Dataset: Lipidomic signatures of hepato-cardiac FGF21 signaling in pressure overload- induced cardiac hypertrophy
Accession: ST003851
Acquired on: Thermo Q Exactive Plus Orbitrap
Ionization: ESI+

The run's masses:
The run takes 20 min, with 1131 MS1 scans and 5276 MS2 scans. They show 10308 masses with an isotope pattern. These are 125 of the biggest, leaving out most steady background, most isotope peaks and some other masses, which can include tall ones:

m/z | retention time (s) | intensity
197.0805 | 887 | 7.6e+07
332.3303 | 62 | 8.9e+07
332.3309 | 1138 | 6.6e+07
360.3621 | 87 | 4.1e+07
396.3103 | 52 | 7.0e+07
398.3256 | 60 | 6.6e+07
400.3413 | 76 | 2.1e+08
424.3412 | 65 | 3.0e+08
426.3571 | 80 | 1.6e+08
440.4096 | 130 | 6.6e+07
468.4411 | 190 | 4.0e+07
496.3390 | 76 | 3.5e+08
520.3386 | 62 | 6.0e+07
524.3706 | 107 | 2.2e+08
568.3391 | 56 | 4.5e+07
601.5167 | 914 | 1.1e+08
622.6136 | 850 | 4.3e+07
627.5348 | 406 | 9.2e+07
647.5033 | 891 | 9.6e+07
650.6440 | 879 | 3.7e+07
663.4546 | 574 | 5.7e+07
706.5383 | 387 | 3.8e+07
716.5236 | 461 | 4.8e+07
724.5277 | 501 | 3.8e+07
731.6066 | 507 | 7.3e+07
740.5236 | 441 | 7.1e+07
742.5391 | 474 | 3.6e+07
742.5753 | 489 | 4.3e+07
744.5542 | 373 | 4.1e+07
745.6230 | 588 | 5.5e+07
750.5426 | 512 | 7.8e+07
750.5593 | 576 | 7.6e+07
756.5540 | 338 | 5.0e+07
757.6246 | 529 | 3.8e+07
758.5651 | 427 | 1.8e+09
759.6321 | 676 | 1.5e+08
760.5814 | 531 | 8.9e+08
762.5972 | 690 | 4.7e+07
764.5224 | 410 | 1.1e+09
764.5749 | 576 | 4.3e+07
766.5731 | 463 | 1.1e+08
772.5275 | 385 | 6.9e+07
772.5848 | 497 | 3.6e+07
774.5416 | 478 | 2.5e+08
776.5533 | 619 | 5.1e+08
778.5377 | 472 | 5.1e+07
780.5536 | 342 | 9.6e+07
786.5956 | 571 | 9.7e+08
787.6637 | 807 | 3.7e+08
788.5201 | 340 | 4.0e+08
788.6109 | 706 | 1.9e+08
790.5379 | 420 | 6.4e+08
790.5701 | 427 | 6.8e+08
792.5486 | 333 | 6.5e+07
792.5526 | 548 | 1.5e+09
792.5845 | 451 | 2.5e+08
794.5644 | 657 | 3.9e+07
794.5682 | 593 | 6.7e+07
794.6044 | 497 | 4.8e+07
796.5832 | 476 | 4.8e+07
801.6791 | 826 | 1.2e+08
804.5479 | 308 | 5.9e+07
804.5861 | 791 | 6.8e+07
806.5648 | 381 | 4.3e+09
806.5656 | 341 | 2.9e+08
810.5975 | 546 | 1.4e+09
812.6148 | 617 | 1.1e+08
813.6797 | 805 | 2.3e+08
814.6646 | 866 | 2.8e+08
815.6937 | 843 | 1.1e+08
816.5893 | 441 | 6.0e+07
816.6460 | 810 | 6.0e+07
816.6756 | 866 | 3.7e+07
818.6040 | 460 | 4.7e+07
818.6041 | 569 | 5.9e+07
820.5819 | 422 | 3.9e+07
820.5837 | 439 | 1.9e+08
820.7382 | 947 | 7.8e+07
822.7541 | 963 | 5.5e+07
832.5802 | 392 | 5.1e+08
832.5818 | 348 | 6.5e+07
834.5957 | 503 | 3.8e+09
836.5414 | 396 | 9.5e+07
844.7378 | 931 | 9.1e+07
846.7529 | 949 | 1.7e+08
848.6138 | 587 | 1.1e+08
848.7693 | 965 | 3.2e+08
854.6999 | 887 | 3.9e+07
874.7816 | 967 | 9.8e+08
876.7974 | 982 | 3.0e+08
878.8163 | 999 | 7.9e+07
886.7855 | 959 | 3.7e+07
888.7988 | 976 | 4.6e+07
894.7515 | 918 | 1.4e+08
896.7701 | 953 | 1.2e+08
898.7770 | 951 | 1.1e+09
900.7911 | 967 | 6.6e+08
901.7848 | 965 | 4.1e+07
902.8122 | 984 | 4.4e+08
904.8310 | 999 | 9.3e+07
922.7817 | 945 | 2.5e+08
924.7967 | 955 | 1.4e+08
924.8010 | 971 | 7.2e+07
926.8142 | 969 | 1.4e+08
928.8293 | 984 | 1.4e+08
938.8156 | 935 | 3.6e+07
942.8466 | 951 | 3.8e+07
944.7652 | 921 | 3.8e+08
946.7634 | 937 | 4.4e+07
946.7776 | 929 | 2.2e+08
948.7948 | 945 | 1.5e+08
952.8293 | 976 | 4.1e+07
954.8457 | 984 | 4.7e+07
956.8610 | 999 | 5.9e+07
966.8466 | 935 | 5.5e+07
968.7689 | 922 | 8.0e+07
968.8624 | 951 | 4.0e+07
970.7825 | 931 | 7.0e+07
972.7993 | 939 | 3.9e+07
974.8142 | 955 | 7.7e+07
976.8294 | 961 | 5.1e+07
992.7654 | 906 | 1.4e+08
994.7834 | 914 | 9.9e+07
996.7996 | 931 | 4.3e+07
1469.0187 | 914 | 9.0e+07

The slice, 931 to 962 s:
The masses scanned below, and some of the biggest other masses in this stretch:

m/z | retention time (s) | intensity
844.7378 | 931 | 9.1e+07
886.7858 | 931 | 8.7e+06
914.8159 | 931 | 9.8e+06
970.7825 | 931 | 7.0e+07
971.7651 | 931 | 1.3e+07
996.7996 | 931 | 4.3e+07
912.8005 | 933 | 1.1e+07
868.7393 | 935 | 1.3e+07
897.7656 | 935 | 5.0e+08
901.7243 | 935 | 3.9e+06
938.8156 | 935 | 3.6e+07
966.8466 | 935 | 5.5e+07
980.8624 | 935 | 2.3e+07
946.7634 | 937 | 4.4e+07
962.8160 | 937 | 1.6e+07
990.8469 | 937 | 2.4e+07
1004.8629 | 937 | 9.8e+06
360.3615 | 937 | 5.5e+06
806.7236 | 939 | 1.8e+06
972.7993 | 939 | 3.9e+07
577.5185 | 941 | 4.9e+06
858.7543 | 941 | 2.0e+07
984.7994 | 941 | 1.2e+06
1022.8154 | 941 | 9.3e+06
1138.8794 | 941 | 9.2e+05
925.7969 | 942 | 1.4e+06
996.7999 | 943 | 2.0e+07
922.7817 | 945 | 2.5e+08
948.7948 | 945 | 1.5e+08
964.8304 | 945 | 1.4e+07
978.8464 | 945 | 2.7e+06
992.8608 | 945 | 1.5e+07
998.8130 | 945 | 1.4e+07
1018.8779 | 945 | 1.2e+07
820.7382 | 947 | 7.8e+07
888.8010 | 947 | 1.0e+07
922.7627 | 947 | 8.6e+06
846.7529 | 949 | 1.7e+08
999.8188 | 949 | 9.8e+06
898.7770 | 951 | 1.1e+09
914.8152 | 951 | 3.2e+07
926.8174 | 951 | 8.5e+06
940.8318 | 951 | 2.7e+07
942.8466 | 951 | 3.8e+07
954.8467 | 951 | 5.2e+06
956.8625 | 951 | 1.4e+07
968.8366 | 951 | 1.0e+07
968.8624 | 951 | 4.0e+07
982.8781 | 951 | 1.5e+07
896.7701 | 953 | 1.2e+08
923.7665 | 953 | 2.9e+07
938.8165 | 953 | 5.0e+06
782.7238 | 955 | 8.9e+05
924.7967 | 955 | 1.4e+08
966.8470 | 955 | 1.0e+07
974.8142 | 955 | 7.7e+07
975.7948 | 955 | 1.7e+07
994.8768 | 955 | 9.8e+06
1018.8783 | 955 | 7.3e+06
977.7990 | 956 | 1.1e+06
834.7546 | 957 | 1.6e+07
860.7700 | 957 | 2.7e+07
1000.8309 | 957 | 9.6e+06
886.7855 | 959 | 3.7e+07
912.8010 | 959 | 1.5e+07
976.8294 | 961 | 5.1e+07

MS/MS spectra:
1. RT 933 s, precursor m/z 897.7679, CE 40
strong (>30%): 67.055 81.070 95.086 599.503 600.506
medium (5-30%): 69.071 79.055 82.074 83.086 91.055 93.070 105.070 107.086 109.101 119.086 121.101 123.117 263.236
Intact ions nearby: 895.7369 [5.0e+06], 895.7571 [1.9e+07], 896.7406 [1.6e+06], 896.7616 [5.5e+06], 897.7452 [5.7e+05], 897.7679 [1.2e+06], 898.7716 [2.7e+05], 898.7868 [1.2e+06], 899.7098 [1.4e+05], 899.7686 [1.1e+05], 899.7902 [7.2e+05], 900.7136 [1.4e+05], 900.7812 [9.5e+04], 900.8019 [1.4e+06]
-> Composition C56H101N2O6+; not identified further. This ion alone may not settle the call. Estimated probability 0.92.
Peak assignments: 67.055: C5H7+; 69.071: C5H9+; 79.055: C6H7+; 81.070: C6H9+; 83.086: C6H11+; 91.055: C7H7+; 93.070: C7H9+; 95.086: C7H11+; 105.070: C8H9+; 107.086: C8H11+; 109.101: C8H13+; 119.086: C9H11+; 121.101: C9H13+; 123.117: C9H15+

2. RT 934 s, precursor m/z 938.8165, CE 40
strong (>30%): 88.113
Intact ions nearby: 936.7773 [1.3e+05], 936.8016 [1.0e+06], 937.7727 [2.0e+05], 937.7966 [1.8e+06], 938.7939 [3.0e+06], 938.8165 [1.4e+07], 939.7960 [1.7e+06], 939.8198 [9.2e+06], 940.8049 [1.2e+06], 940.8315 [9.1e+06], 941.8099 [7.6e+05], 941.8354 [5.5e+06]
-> Ion formula probably C60H108NO6+. Estimated probability 0.89.

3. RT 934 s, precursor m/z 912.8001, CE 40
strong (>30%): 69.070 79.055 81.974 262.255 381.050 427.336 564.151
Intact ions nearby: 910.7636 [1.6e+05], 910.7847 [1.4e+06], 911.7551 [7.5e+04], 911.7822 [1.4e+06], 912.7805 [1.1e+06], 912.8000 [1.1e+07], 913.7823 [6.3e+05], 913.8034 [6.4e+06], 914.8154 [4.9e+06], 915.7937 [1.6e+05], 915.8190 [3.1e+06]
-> Composition C58H106NO6+; not identified further. Estimated probability 0.95.
Peak assignments: 69.070: C5H9+; 79.055: C6H7+; 262.255: C18H32N+; 427.336: C32H43+

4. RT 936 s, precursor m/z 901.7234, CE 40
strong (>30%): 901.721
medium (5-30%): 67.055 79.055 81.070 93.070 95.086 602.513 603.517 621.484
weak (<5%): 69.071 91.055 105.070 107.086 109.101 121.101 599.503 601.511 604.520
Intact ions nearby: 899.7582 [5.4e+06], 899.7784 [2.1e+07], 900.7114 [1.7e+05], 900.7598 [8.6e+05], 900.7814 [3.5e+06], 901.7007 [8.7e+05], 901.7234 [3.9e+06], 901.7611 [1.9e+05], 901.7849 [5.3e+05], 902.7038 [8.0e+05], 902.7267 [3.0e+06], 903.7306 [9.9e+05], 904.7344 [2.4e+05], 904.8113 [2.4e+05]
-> Low-mass fragments fit 121.101 C9H13+, 109.101 C8H13+, 107.086 C8H11+, 105.070 C8H9+, 95.086 C7H11+, 93.070 C7H9+, 91.055 C7H7+, 81.070 C6H9+, 79.055 C6H7+, 69.071 C5H9+, 67.055 C5H7+. Possible markers: 91.055 (benzyl or tropylium).

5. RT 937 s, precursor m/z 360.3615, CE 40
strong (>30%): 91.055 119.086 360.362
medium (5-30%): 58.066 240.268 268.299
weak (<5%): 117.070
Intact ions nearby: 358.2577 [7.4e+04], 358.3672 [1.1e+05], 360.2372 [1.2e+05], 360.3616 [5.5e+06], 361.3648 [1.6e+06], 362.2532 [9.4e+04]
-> Composition C25H46N+; not identified further. Estimated probability 1.00.
Peak assignments: 58.066: C3H8N+; 91.055: C7H7+; 117.070: C9H9+; 119.086: C9H11+; 268.299: C18H38N+ (loss of C7H8); 360.362: C25H46N+ precursor

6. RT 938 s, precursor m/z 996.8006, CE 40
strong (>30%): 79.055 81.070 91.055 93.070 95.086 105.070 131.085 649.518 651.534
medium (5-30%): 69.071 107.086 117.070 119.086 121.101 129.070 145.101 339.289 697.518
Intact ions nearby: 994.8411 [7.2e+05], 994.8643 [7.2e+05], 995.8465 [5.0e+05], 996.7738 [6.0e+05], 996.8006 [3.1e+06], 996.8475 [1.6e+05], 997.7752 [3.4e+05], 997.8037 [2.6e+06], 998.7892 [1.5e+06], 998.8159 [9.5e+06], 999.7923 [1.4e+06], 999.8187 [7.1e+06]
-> Ion formula probably C65H106NO6+.
Peak assignments: 69.071: C5H9+; 79.055: C6H7+; 81.070: C6H9+; 91.055: C7H7+; 93.070: C7H9+; 95.086: C7H11+; 105.070: C8H9+; 107.086: C8H11+; 117.070: C9H9+; 119.086: C9H11+; 121.101: C9H13+; 129.070: C10H9+; 131.085: C10H11+; 145.101: C11H13+; 339.289: C21H39O3+; 649.518: C43H69O4+; 651.534: C43H71O4+; 697.518: C47H69O4+

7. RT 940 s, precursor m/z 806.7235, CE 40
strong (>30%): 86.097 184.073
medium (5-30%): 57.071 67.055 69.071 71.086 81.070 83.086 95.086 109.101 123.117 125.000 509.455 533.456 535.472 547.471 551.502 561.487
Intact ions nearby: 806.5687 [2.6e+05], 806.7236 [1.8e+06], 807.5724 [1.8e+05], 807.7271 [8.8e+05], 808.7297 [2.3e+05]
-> Formula only (level 4): ion C50H96NO6+; adduct uncertain.
Peak assignments: 57.071: C4H9+; 67.055: C5H7+; 69.071: C5H9+; 71.086: C5H11+; 81.070: C6H9+; 83.086: C6H11+; 86.097: C5H12N+; 95.086: C7H11+; 109.101: C8H13+; 123.117: C9H15+; 509.455: C32H61O4+; 533.456: C34H61O4+; 535.472: C34H63O4+; 547.471: C35H63O4+; 561.487: C36H65O4+

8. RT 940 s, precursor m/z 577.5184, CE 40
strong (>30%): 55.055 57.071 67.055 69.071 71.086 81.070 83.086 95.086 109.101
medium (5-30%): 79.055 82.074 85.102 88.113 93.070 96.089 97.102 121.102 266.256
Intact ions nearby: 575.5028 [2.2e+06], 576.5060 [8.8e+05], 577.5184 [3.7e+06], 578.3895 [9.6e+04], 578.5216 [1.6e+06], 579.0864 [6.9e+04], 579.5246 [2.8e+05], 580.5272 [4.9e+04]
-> Composition C37H69O4+; not identified further. Estimated probability 1.00.
Peak assignments: 55.055: C4H7+; 57.071: C4H9+; 67.055: C5H7+; 69.071: C5H9+; 71.086: C5H11+; 79.055: C6H7+; 81.070: C6H9+; 83.086: C6H11+; 85.102: C6H13+; 93.070: C7H9+; 95.086: C7H11+; 97.102: C7H13+; 109.101: C8H13+; 121.102: C9H13+

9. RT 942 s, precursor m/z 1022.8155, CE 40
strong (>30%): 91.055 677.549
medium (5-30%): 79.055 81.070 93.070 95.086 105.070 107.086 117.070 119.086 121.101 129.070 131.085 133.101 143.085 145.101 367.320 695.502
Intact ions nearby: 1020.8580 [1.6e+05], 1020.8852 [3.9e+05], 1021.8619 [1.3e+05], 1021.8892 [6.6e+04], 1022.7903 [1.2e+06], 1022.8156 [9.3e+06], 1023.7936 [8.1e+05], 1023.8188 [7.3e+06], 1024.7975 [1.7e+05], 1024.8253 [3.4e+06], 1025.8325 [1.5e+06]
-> Ion formula probably C67H108NO6+.
Peak assignments: 79.055: C6H7+; 81.070: C6H9+; 91.055: C7H7+; 93.070: C7H9+; 95.086: C7H11+; 105.070: C8H9+; 107.086: C8H11+; 117.070: C9H9+; 119.086: C9H11+; 121.101: C9H13+; 129.070: C10H9+; 131.085: C10H11+; 133.101: C10H13+; 143.085: C11H11+; 145.101: C11H13+; 367.320: C23H43O3+; 677.549: C45H73O4+; 695.502: C47H67O4+

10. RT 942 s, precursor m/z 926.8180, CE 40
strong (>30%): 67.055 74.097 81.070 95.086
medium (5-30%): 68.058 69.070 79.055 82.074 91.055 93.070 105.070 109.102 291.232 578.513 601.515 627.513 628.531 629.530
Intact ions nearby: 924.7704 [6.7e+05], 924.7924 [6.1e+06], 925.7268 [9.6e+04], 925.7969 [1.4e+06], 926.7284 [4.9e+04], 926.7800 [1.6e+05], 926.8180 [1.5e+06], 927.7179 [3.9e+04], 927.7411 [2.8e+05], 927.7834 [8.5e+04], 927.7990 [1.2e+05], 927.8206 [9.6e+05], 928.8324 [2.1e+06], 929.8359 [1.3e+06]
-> Composition C59H108NO6+; not identified further. Estimated probability 0.92.
Peak assignments: 67.055: C5H7+; 69.070: C5H9+; 79.055: C6H7+; 81.070: C6H9+; 91.055: C7H7+; 93.070: C7H9+; 95.086: C7H11+; 105.070: C8H9+; 109.102: C8H13+; 291.232: C19H31O2+; 578.513: C36H68NO4+; 628.531: C40H70NO4+

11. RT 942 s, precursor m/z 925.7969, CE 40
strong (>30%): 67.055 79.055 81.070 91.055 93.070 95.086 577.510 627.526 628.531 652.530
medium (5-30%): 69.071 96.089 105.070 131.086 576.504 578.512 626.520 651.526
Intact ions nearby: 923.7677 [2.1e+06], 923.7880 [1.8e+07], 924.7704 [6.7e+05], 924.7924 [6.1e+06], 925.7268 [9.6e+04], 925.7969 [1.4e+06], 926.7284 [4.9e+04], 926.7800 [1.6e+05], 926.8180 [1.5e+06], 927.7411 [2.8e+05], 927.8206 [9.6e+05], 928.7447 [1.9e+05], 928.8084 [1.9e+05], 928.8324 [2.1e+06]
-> Composition C58H105N2O6+; not identified further. This ion alone may not settle the call. Estimated probability 0.98.
Peak assignments: 67.055: C5H7+; 69.071: C5H9+; 79.055: C6H7+; 81.070: C6H9+; 91.055: C7H7+; 93.070: C7H9+; 95.086: C7H11+; 105.070: C8H9+; 131.086: C10H11+; 576.504: C39H64N2O+•; 577.510: C39H65N2O+; 626.520: C40H68NO4+; 627.526: C40H69NO4+•; 628.531: C40H70NO4+; 651.526: C42H69NO4+•; 652.530: C42H70NO4+

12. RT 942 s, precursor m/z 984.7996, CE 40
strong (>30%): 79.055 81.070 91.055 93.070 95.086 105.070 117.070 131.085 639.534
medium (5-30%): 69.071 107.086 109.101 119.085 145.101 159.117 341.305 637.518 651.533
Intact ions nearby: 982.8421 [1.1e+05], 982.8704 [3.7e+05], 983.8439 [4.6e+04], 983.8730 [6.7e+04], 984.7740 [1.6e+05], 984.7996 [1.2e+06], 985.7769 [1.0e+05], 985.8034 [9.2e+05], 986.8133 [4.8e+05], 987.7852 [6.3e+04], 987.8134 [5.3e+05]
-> Composition C64H106NO6+; not identified further. Estimated probability 0.99.
Peak assignments: 69.071: C5H9+; 79.055: C6H7+; 81.070: C6H9+; 91.055: C7H7+; 93.070: C7H9+; 95.086: C7H11+; 105.070: C8H9+; 107.086: C8H11+; 109.101: C8H13+; 117.070: C9H9+; 119.085: C9H11+; 131.085: C10H11+; 145.101: C11H13+; 159.117: C12H15+; 341.305: C21H41O3+; 637.518: C42H69O4+; 639.534: C42H71O4+

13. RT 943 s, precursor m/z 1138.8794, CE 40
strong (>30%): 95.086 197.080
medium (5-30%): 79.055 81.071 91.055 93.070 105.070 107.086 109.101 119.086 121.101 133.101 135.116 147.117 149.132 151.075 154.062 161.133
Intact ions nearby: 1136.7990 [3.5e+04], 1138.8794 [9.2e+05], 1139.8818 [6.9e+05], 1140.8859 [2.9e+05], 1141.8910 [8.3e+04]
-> Low-mass fragments fit 161.133 C12H17+, 149.132 C11H17+, 147.117 C11H15+, 135.116 C10H15+, 133.101 C10H13+, 121.101 C9H13+, 119.086 C9H11+, 109.101 C8H13+, 107.086 C8H11+, 105.070 C8H9+, 95.086 C7H11+, 93.070 C7H9+, 91.055 C7H7+, 81.071 C6H9+, 79.055 C6H7+. Possible markers: 91.055 (benzyl or tropylium).

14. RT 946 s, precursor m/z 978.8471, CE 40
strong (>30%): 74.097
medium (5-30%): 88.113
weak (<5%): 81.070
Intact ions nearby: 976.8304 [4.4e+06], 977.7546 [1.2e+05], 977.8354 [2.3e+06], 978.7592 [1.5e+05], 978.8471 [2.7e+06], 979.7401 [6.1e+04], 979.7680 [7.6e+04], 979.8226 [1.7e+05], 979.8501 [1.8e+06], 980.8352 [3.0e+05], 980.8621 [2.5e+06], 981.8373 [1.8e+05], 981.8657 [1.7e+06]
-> Composition C63H112NO6+; not identified further. Estimated probability 0.94.
Peak assignments: 81.070: C6H9+

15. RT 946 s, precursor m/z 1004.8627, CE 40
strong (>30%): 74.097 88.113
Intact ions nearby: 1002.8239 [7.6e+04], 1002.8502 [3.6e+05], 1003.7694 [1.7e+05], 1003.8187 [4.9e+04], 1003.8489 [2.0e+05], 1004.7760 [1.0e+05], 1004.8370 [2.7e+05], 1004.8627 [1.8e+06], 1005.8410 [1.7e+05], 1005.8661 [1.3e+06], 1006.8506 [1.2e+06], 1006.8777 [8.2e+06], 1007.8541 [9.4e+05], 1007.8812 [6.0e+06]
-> Ion formula probably C65H114NO6+. Estimated probability 0.82.

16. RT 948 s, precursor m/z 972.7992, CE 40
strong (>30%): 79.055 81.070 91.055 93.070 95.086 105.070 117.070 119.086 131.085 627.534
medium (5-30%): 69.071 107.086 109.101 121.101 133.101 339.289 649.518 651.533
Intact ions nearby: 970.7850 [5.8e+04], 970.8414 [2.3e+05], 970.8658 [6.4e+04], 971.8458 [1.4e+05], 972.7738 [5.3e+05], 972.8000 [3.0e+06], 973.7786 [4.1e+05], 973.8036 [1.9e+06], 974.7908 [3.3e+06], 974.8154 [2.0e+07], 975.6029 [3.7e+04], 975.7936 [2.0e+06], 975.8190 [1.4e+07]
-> [M+NH4]+ of TG 60:10, C63H102O6 (rule-based lipid annotation). Only the total of carbons and double bonds is known.
Peak assignments: 69.071: C5H9+; 79.055: C6H7+; 81.070: C6H9+; 91.055: C7H7+; 93.070: C7H9+; 95.086: C7H11+; 105.070: C8H9+; 107.086: C8H11+; 109.101: C8H13+; 117.070: C9H9+; 119.086: C9H11+; 121.101: C9H13+; 131.085: C10H11+; 133.101: C10H13+; 339.289: C21H39O3+; 627.534: C41H71O4+; 649.518: C43H69O4+

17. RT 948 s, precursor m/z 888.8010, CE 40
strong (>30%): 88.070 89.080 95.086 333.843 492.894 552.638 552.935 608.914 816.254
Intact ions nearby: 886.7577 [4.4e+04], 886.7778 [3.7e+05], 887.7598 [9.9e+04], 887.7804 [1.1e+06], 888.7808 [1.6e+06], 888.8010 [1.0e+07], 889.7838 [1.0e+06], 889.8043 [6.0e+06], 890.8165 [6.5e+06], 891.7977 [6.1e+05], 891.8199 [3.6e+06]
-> Ion formula probably C56H106NO6+. Much of the strong signal is not assigned to this ion.

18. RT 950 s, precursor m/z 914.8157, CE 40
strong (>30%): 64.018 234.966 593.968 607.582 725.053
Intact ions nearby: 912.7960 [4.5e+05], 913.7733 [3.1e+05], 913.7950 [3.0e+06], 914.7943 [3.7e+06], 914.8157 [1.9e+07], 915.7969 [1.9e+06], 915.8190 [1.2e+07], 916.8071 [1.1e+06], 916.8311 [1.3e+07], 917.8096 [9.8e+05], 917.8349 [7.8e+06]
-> Ion formula probably C58H108NO6+. Much of the strong signal is not assigned to this ion.

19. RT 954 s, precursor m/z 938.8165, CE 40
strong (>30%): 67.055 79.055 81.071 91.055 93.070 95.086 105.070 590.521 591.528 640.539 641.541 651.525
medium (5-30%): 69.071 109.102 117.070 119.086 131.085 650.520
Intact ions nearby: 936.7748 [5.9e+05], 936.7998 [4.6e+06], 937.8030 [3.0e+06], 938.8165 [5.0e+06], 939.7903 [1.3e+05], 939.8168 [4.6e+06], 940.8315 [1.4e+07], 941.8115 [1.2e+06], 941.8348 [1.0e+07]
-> Composition C60H108NO6+; not identified further. Estimated probability 0.97.
Peak assignments: 67.055: C5H7+; 69.071: C5H9+; 79.055: C6H7+; 81.071: C6H9+; 91.055: C7H7+; 93.070: C7H9+; 95.086: C7H11+; 105.070: C8H9+; 109.102: C8H13+; 117.070: C9H9+; 119.086: C9H11+; 131.085: C10H11+; 591.528: C37H69NO4+•; 641.541: C41H71NO4+•; 651.525: C42H69NO4+•

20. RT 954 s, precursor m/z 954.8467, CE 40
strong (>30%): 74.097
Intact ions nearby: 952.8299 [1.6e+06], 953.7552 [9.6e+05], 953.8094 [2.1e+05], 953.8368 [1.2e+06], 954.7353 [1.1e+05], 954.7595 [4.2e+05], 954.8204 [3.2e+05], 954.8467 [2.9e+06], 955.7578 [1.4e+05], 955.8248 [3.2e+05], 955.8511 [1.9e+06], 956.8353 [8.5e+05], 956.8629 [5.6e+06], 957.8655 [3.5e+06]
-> Ion formula probably C61H112NO6+. This spectrum alone may not be enough to confirm it. Estimated probability 0.61.

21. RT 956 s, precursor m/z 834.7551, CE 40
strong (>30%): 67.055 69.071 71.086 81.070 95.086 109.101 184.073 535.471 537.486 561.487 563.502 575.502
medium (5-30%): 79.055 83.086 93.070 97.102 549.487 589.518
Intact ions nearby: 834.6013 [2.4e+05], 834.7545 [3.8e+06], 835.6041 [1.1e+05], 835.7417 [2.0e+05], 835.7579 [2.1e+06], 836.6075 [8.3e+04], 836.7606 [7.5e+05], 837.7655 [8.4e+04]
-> Formula only (level 4): ion C52H100NO6+; adduct uncertain.
Peak assignments: 67.055: C5H7+; 69.071: C5H9+; 71.086: C5H11+; 79.055: C6H7+; 81.070: C6H9+; 83.086: C6H11+; 93.070: C7H9+; 95.086: C7H11+; 97.102: C7H13+; 109.101: C8H13+; 535.471: C34H63O4+; 537.486: C34H65O4+; 549.487: C35H65O4+; 561.487: C36H65O4+; 563.502: C36H67O4+; 575.502: C37H67O4+; 589.518: C38H69O4+

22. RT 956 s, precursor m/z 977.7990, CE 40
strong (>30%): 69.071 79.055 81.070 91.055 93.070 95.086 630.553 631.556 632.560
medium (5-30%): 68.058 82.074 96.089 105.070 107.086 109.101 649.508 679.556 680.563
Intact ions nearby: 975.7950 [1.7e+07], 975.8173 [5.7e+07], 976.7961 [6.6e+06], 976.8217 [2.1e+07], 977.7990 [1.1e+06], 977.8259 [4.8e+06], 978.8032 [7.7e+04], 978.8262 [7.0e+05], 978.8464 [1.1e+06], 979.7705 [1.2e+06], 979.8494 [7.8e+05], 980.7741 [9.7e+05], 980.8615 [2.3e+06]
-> Ion formula probably C61H110KO6+. This ion alone may not settle the call. Estimated probability 0.64. The spectrum may be mixed.
Peak assignments: 69.071: C5H9+; 79.055: C6H7+; 81.070: C6H9+; 91.055: C7H7+; 93.070: C7H9+; 95.086: C7H11+; 105.070: C8H9+; 107.086: C8H11+; 109.101: C8H13+; 630.553: C43H75K+•

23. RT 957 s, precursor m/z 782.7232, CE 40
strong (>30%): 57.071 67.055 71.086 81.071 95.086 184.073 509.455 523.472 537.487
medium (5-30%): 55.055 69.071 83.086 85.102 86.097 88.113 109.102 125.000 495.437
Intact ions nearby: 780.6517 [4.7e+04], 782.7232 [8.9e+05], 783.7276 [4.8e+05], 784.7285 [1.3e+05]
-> The ion is best explained as C48H96NO6+.
Peak assignments: 55.055: C4H7+; 57.071: C4H9+; 67.055: C5H7+; 69.071: C5H9+; 71.086: C5H11+; 81.071: C6H9+; 83.086: C6H11+; 85.102: C6H13+; 86.097: C5H12N+; 88.113: C5H14N+; 95.086: C7H11+; 109.102: C8H13+; 509.455: C32H61O4+; 523.472: C33H63O4+; 537.487: C34H65O4+

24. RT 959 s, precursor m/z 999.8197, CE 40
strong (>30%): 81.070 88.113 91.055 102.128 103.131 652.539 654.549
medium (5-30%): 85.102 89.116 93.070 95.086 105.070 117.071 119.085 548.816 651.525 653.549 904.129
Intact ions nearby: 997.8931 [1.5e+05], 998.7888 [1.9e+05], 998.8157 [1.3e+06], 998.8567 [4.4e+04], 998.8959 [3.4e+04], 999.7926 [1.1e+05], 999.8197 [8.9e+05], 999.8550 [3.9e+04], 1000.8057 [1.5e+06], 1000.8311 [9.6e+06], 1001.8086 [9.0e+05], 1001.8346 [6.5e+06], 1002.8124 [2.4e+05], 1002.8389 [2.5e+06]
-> Ion formula probably C65H108NO6+. The selected precursor is its M+1 isotope peak. Estimated probability 0.76.

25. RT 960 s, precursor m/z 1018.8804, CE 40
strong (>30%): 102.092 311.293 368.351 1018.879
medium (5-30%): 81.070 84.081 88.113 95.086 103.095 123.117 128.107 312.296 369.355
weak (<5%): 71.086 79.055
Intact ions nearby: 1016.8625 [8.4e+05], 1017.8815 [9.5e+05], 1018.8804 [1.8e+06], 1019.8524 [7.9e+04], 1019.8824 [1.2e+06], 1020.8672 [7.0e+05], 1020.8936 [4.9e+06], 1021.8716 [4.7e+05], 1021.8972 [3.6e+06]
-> Ion formula probably C66H116NO6+. A better scan would help confirm this. Estimated probability 0.82.
Peak assignments: 71.086: C5H11+; 79.055: C6H7+; 81.070: C6H9+; 95.086: C7H11+; 123.117: C9H15+; 368.351: C23H46NO2+; 369.355: C27H45+; 1018.879: C66H116NO6+ precursor

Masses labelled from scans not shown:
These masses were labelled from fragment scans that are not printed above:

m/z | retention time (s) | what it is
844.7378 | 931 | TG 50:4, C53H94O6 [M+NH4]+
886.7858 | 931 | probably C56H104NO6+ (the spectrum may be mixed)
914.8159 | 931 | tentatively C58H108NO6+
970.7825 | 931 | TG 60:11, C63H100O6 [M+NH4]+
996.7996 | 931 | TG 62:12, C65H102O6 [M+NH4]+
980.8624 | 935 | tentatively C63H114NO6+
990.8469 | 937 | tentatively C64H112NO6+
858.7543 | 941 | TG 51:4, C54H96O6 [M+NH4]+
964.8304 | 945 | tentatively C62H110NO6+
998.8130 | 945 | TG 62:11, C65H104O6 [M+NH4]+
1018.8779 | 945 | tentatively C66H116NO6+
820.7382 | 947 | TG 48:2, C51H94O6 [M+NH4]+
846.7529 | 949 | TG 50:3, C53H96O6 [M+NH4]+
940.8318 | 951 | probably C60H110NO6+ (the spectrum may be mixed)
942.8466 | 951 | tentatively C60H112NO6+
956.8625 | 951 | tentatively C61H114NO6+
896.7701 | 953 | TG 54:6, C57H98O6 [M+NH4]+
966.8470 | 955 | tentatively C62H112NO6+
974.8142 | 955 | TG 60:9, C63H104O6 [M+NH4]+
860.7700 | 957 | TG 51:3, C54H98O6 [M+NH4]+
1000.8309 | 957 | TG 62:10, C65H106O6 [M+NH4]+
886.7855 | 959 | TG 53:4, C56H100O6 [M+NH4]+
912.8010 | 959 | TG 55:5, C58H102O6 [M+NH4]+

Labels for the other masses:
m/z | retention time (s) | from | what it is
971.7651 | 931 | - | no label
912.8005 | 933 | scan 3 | C58H106NO6+
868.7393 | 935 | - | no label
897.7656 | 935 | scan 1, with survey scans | probably an isotope peak of 896.7631, and not the ion that its scan alone suggests
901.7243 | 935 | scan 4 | no label
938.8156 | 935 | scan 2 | tentatively C60H108NO6+
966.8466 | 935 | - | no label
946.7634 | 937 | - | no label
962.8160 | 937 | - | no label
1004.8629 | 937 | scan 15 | tentatively C65H114NO6+
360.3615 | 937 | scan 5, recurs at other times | C25H46N+ (perhaps background, or a peak's tail)
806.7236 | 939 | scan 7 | C50H96NO6+
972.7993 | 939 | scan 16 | TG 60:10, C63H102O6 [M+NH4]+
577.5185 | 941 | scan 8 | C37H69O4+
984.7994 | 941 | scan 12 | C64H106NO6+
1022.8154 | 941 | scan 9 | tentatively C67H108NO6+
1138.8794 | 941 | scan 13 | no label
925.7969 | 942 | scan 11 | probably C58H105N2O6+
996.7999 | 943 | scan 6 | tentatively C65H106NO6+
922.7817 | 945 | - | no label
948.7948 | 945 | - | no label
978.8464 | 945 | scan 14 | C63H112NO6+
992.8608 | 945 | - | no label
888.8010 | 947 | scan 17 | tentatively C56H106NO6+ (the spectrum may be mixed)
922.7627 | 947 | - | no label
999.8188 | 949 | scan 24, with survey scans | probably an isotope peak of 998.8130
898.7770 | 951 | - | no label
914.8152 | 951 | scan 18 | tentatively C58H108NO6+ (the spectrum may be mixed)
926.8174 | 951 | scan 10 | C59H108NO6+
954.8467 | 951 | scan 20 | tentatively C61H112NO6+
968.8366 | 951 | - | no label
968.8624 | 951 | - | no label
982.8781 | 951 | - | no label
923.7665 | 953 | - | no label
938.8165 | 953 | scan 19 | C60H108NO6+
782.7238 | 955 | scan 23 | C48H96NO6+
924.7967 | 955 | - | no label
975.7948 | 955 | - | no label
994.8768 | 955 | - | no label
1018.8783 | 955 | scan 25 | tentatively C66H116NO6+
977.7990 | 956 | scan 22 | tentatively C61H110KO6+ (the spectrum may be mixed)
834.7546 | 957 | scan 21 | C52H100NO6+
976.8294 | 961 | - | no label